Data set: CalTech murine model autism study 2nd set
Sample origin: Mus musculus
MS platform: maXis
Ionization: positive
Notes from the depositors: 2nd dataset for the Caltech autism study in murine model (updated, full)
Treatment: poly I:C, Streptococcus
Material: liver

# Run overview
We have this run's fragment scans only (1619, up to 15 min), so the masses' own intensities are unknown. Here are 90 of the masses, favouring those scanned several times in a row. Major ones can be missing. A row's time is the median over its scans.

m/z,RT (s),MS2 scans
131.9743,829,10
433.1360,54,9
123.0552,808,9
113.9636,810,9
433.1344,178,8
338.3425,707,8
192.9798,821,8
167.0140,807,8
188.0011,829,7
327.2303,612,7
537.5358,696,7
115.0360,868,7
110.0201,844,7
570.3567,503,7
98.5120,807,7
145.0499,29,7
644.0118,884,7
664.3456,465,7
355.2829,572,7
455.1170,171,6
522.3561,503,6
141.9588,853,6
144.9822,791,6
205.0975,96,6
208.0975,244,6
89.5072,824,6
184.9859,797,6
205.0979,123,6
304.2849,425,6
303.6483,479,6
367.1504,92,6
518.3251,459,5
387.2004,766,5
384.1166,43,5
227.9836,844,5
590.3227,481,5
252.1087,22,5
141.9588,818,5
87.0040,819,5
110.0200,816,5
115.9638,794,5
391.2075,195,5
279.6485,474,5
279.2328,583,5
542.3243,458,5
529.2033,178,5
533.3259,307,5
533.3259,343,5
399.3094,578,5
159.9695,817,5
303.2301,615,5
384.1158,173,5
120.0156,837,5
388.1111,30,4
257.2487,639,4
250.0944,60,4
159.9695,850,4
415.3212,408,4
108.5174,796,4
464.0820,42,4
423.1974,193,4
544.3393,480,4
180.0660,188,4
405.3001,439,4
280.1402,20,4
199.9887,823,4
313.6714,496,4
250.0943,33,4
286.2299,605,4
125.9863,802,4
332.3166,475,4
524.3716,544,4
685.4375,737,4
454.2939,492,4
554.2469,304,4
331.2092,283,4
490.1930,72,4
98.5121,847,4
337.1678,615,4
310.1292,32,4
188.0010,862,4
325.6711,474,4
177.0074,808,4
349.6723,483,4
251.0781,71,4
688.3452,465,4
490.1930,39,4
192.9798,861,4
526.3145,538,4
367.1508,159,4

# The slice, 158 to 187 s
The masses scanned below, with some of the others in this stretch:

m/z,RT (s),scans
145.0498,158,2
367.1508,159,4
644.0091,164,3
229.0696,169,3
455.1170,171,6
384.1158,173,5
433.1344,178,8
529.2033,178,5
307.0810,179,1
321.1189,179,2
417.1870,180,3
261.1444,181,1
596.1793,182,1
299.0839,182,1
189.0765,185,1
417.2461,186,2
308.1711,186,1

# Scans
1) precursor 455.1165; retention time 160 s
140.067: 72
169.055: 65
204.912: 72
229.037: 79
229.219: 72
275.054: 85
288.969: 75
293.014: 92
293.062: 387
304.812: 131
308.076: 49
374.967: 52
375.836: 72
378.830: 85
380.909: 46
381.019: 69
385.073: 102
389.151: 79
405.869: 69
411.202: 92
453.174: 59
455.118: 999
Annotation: Ion formula probably C18H24NaO12+. A better scan would help confirm this.

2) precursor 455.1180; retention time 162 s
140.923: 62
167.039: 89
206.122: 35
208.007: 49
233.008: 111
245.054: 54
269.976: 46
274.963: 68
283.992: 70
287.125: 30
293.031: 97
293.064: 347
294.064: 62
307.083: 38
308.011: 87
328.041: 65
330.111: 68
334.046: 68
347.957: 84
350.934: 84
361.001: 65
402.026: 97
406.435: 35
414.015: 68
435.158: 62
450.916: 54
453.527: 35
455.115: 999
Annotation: Ion formula probably C18H24NaO12+. A better scan would help confirm this.

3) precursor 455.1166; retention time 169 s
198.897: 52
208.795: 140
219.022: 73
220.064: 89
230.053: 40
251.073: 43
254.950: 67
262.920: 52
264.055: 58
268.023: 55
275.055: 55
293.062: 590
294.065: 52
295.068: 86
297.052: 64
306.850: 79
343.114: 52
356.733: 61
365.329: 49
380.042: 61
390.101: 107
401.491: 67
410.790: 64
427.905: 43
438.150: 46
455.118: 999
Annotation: Ion formula probably C18H24NaO12+.

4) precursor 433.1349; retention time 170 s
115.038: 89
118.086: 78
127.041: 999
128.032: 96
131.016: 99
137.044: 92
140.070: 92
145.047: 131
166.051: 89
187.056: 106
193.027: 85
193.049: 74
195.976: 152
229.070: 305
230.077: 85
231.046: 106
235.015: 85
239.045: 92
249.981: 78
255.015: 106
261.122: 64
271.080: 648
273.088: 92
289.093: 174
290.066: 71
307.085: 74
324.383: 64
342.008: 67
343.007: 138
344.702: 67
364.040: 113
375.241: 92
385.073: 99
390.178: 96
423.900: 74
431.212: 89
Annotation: Likely formula C18H24O12 ([M+H]+, ion C18H25O12+). Much of the strong signal is not assigned to this ion.

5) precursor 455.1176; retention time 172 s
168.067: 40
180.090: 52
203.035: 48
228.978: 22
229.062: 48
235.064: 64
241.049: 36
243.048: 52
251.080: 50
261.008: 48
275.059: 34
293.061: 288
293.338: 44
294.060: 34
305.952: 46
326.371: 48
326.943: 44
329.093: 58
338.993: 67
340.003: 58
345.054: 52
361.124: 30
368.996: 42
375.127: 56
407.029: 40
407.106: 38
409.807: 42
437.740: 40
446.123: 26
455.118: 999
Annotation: Ion formula probably C18H24NaO12+. A better scan would help confirm this.

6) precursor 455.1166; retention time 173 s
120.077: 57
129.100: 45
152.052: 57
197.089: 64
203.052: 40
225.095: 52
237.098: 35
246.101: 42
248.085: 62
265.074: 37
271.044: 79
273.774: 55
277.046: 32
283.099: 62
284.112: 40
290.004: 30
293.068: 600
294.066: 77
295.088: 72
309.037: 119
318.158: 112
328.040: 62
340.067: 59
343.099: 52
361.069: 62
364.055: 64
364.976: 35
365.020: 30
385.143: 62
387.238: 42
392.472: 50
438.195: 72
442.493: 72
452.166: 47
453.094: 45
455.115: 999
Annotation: Likely formula C18H24O12 ([M+Na]+, ion C18H24NaO12+). A better scan would help confirm this.
Peaks:
- 237.098 C9H17O7+
- 248.085 C17H12O2+•
- 271.044 C9H12NaO8+
- 293.068 C14H13O7+
- 328.040 C11H13NaO10+•
- 343.099 C13H20NaO9+
- 455.115 C18H24NaO12+ precursor
Chance of each structure for C18H24O12 [M+Na]+:
- 16% Griselinoside, COC(=O)C1=COC(OC2OC(CO)C(O)C(O)C2O)C2C(C(=O)OC)CC(=O)C12
- 13% Asperulosidic acid, CC(=O)OCC1=CC(O)C2C(C(=O)O)=COC(OC3OC(CO)C(O)C(O)C3O)C12
- 71% other

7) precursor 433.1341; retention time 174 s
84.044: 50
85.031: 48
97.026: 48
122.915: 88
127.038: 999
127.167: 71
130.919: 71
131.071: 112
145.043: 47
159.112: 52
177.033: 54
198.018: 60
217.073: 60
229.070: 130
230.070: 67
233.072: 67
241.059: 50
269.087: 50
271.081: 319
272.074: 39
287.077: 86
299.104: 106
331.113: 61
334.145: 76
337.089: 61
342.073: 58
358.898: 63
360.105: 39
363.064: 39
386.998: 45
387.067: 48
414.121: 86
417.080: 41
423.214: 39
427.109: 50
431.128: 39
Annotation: Likely formula C18H24O12 ([M+H]+, ion C18H25O12+).

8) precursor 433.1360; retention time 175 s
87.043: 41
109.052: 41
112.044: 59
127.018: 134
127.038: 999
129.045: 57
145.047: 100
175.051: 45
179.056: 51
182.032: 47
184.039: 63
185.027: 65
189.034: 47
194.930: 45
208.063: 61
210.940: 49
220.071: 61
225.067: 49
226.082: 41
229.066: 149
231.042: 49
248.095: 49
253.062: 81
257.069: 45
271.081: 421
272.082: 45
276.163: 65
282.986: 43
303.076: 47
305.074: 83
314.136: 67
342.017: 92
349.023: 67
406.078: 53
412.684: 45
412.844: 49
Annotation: Likely formula C18H24O12 ([M+H]+, ion C18H25O12+).

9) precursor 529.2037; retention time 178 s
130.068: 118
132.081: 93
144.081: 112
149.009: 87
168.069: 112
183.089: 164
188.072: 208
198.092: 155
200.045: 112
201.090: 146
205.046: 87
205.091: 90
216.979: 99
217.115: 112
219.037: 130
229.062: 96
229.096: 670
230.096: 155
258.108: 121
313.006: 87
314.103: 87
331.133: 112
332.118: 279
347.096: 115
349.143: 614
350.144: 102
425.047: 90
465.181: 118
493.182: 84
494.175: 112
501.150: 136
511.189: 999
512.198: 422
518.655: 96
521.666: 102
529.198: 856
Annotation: Low-mass fragments fit 144.081 C10H10N+, 132.081 C9H10N+.

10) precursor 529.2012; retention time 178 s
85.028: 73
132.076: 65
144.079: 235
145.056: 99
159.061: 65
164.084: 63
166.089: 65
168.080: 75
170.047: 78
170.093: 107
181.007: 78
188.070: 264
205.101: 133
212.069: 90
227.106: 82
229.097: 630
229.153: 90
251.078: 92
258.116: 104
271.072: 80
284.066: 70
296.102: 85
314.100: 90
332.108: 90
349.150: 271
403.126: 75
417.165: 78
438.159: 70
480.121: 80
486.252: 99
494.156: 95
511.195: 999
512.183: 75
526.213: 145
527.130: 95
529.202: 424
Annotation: Likely formula C23H32N2O12 ([M+H]+, ion C23H33N2O12+). A better scan would help confirm this.
Peaks:
- 188.070 C11H10NO2+
- 205.101 C16H13+
- 227.106 C15H15O2+
- 229.097 C13H13N2O2+
- 258.116 C18H14N2+•
- 271.072 C14H11N2O4+
- 349.150 C15H25O9+
- 403.126 C17H23O11+
- 417.165 C21H25N2O7+
- 438.159 C17H28NO12+ (C6H5N lost)
- 511.195 C23H31N2O11+ (H2O lost)
- 529.202 C23H33N2O12+ precursor

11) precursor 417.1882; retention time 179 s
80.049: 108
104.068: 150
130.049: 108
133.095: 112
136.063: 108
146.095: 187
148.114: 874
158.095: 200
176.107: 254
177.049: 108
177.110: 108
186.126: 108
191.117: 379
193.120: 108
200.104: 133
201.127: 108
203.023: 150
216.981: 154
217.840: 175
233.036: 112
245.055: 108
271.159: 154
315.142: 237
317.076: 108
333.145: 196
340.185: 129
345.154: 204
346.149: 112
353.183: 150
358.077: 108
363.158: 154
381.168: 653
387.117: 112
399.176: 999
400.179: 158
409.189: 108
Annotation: Precursor loses 2 H2O to 381.168, 3 H2O to 363.158. Low-mass fragments fit 130.049 C5H8NO3+, 80.049 C5H6N+.

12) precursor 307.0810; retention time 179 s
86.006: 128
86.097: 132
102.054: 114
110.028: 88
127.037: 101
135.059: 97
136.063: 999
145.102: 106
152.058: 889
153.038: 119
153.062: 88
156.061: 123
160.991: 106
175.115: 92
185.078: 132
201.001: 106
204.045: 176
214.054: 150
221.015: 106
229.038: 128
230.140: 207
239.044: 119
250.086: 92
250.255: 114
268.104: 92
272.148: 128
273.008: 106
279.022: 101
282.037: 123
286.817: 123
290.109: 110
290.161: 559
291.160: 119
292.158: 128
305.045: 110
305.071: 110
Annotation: Low-mass fragments fit 145.102 C11H13+, 86.097 C5H12N+.

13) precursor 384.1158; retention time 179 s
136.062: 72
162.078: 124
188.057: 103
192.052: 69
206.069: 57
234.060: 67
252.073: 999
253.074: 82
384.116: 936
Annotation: [M+H]+ of S-N6-succinyladenosine (C14H17N5O8); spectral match. O=C(O)CC(Nc1ncnc2c1ncn2C1OC(CO)C(O)C1O)C(=O)O. Compound class: Nucleosides, nucleotides, and analogues / Purine nucleosides.
Peaks:
- 136.062 C5H6N5+ protonated adenine
- 162.078 C7H8N5+
- 188.057 C8H6N5O+
- 192.052 C7H6N5O2+
- 252.073 C9H10N5O4+ (*n1cnc2c(NC(CC(=O)O)C(=O)O)ncnc21)
- 384.116 C14H18N5O8+ precursor

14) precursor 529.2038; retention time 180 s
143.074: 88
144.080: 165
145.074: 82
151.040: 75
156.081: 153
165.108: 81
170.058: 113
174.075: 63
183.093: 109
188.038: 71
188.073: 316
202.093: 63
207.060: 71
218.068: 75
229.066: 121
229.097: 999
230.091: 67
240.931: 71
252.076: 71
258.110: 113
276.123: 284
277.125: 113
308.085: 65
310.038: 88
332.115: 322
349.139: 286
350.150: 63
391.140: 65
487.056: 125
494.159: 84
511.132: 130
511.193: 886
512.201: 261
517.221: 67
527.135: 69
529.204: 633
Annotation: Likely formula C23H32N2O12 ([M+H]+, ion C23H33N2O12+). A better scan would help confirm this.
Peaks:
- 151.040 C8H7O3+
- 156.081 C11H10N+
- 170.058 C8H10O4+•
- 229.097 C13H13N2O2+
- 258.110 C12H18O6+•
- 276.123 C15H18NO4+
- 332.115 C17H18NO6+
- 349.139 C17H21N2O6+
- 391.140 C20H23O8+
- 511.193 C23H31N2O11+ (H2O lost)
- 512.201 C23H32N2O11+•
- 529.204 C23H33N2O12+ precursor
Chance of each structure for C23H32N2O12 [M+H]+:
- 11% NC(Cc1c[nH]c2ccccc12)C(=O)OC1C(OC2(CO)OC(CO)C(O)C2O)OC(CO)C(O)C1O
- 89% other

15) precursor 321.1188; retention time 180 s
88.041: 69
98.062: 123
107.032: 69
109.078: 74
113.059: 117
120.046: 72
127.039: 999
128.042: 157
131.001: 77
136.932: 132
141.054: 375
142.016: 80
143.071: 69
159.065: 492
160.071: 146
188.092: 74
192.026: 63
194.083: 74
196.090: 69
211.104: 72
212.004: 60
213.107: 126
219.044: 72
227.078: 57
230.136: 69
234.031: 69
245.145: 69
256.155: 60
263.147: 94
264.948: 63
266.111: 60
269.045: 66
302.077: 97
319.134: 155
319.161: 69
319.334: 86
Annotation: Ion formula probably C13H21O9+.
Peaks:
- 127.039 C6H7O3+
- 141.054 C7H9O3+
- 143.071 C7H11O3+
- 159.065 C7H11O4+

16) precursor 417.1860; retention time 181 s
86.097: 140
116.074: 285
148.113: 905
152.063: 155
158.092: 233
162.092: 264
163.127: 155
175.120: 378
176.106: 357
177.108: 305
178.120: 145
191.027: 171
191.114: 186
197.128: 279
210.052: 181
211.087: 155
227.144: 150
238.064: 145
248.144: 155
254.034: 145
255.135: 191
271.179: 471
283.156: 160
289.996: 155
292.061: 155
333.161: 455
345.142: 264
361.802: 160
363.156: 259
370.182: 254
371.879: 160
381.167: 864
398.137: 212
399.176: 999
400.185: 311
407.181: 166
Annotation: Precursor loses H2O to 399.176, 3 H2O to 363.156. Low-mass fragments fit 158.092 C6H12N3O2+, 148.113 C10H14N+, 86.097 C5H12N+.

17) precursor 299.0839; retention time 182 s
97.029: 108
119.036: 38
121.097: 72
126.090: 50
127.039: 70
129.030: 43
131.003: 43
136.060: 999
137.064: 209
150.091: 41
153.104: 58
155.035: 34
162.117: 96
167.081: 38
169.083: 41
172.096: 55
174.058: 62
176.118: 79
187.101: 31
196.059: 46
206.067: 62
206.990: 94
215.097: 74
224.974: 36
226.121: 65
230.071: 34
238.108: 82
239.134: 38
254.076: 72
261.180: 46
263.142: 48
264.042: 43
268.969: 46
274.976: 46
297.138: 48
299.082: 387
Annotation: Low-mass fragments fit 121.097 C4H13N2O2+, 97.029 C5H5O2+.

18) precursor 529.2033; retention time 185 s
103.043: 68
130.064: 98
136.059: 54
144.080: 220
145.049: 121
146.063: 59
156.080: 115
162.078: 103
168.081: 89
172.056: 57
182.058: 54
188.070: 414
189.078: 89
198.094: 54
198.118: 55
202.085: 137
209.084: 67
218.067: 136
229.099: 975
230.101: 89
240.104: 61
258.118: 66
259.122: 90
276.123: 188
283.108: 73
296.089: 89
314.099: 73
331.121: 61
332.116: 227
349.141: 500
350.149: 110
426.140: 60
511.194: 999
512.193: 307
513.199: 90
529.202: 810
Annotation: Likely formula C23H32N2O12 ([M+H]+, ion C23H33N2O12+).
Peaks:
- 145.049 C6H9O4+
- 168.081 C12H10N+
- 188.070 C11H10NO2+
- 218.067 C8H12NO6+
- 229.099 C13H13N2O2+
- 258.118 C8H20NO8+
- 276.123 C15H18NO4+
- 283.108 C16H15N2O3+
- 332.116 C20H16N2O3+•
- 349.141 C17H21N2O6+
- 350.149 C17H22N2O6+•
- 426.140 C19H24NO10+
- 511.194 C23H31N2O11+ (H2O lost)
- 529.202 C23H33N2O12+ precursor
Chance of each structure for C23H32N2O12 [M+H]+:
- 12% NC(Cc1c[nH]c2ccccc12)C(=O)OC1C(OC2(CO)OC(CO)C(O)C2O)OC(CO)C(O)C1O
- 88% other

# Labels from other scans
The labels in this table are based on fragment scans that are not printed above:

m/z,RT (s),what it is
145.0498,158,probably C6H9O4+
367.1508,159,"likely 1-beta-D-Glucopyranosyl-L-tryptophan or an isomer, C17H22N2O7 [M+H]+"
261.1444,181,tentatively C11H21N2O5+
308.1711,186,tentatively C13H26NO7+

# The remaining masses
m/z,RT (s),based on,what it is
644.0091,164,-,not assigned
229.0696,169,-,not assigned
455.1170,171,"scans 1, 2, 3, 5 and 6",probably C18H24O12 [M+Na]+
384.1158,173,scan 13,"putatively S-N6-succinyladenosine, C14H17N5O8 [M+H]+"
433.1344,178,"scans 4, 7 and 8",probably C18H24O12 [M+H]+ (the spectrum may be mixed)
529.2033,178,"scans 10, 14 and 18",probably C23H32N2O12 [M+H]+
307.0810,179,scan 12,not assigned
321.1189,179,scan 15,tentatively C13H21O9+
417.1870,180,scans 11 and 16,not assigned
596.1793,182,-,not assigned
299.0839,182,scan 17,not assigned
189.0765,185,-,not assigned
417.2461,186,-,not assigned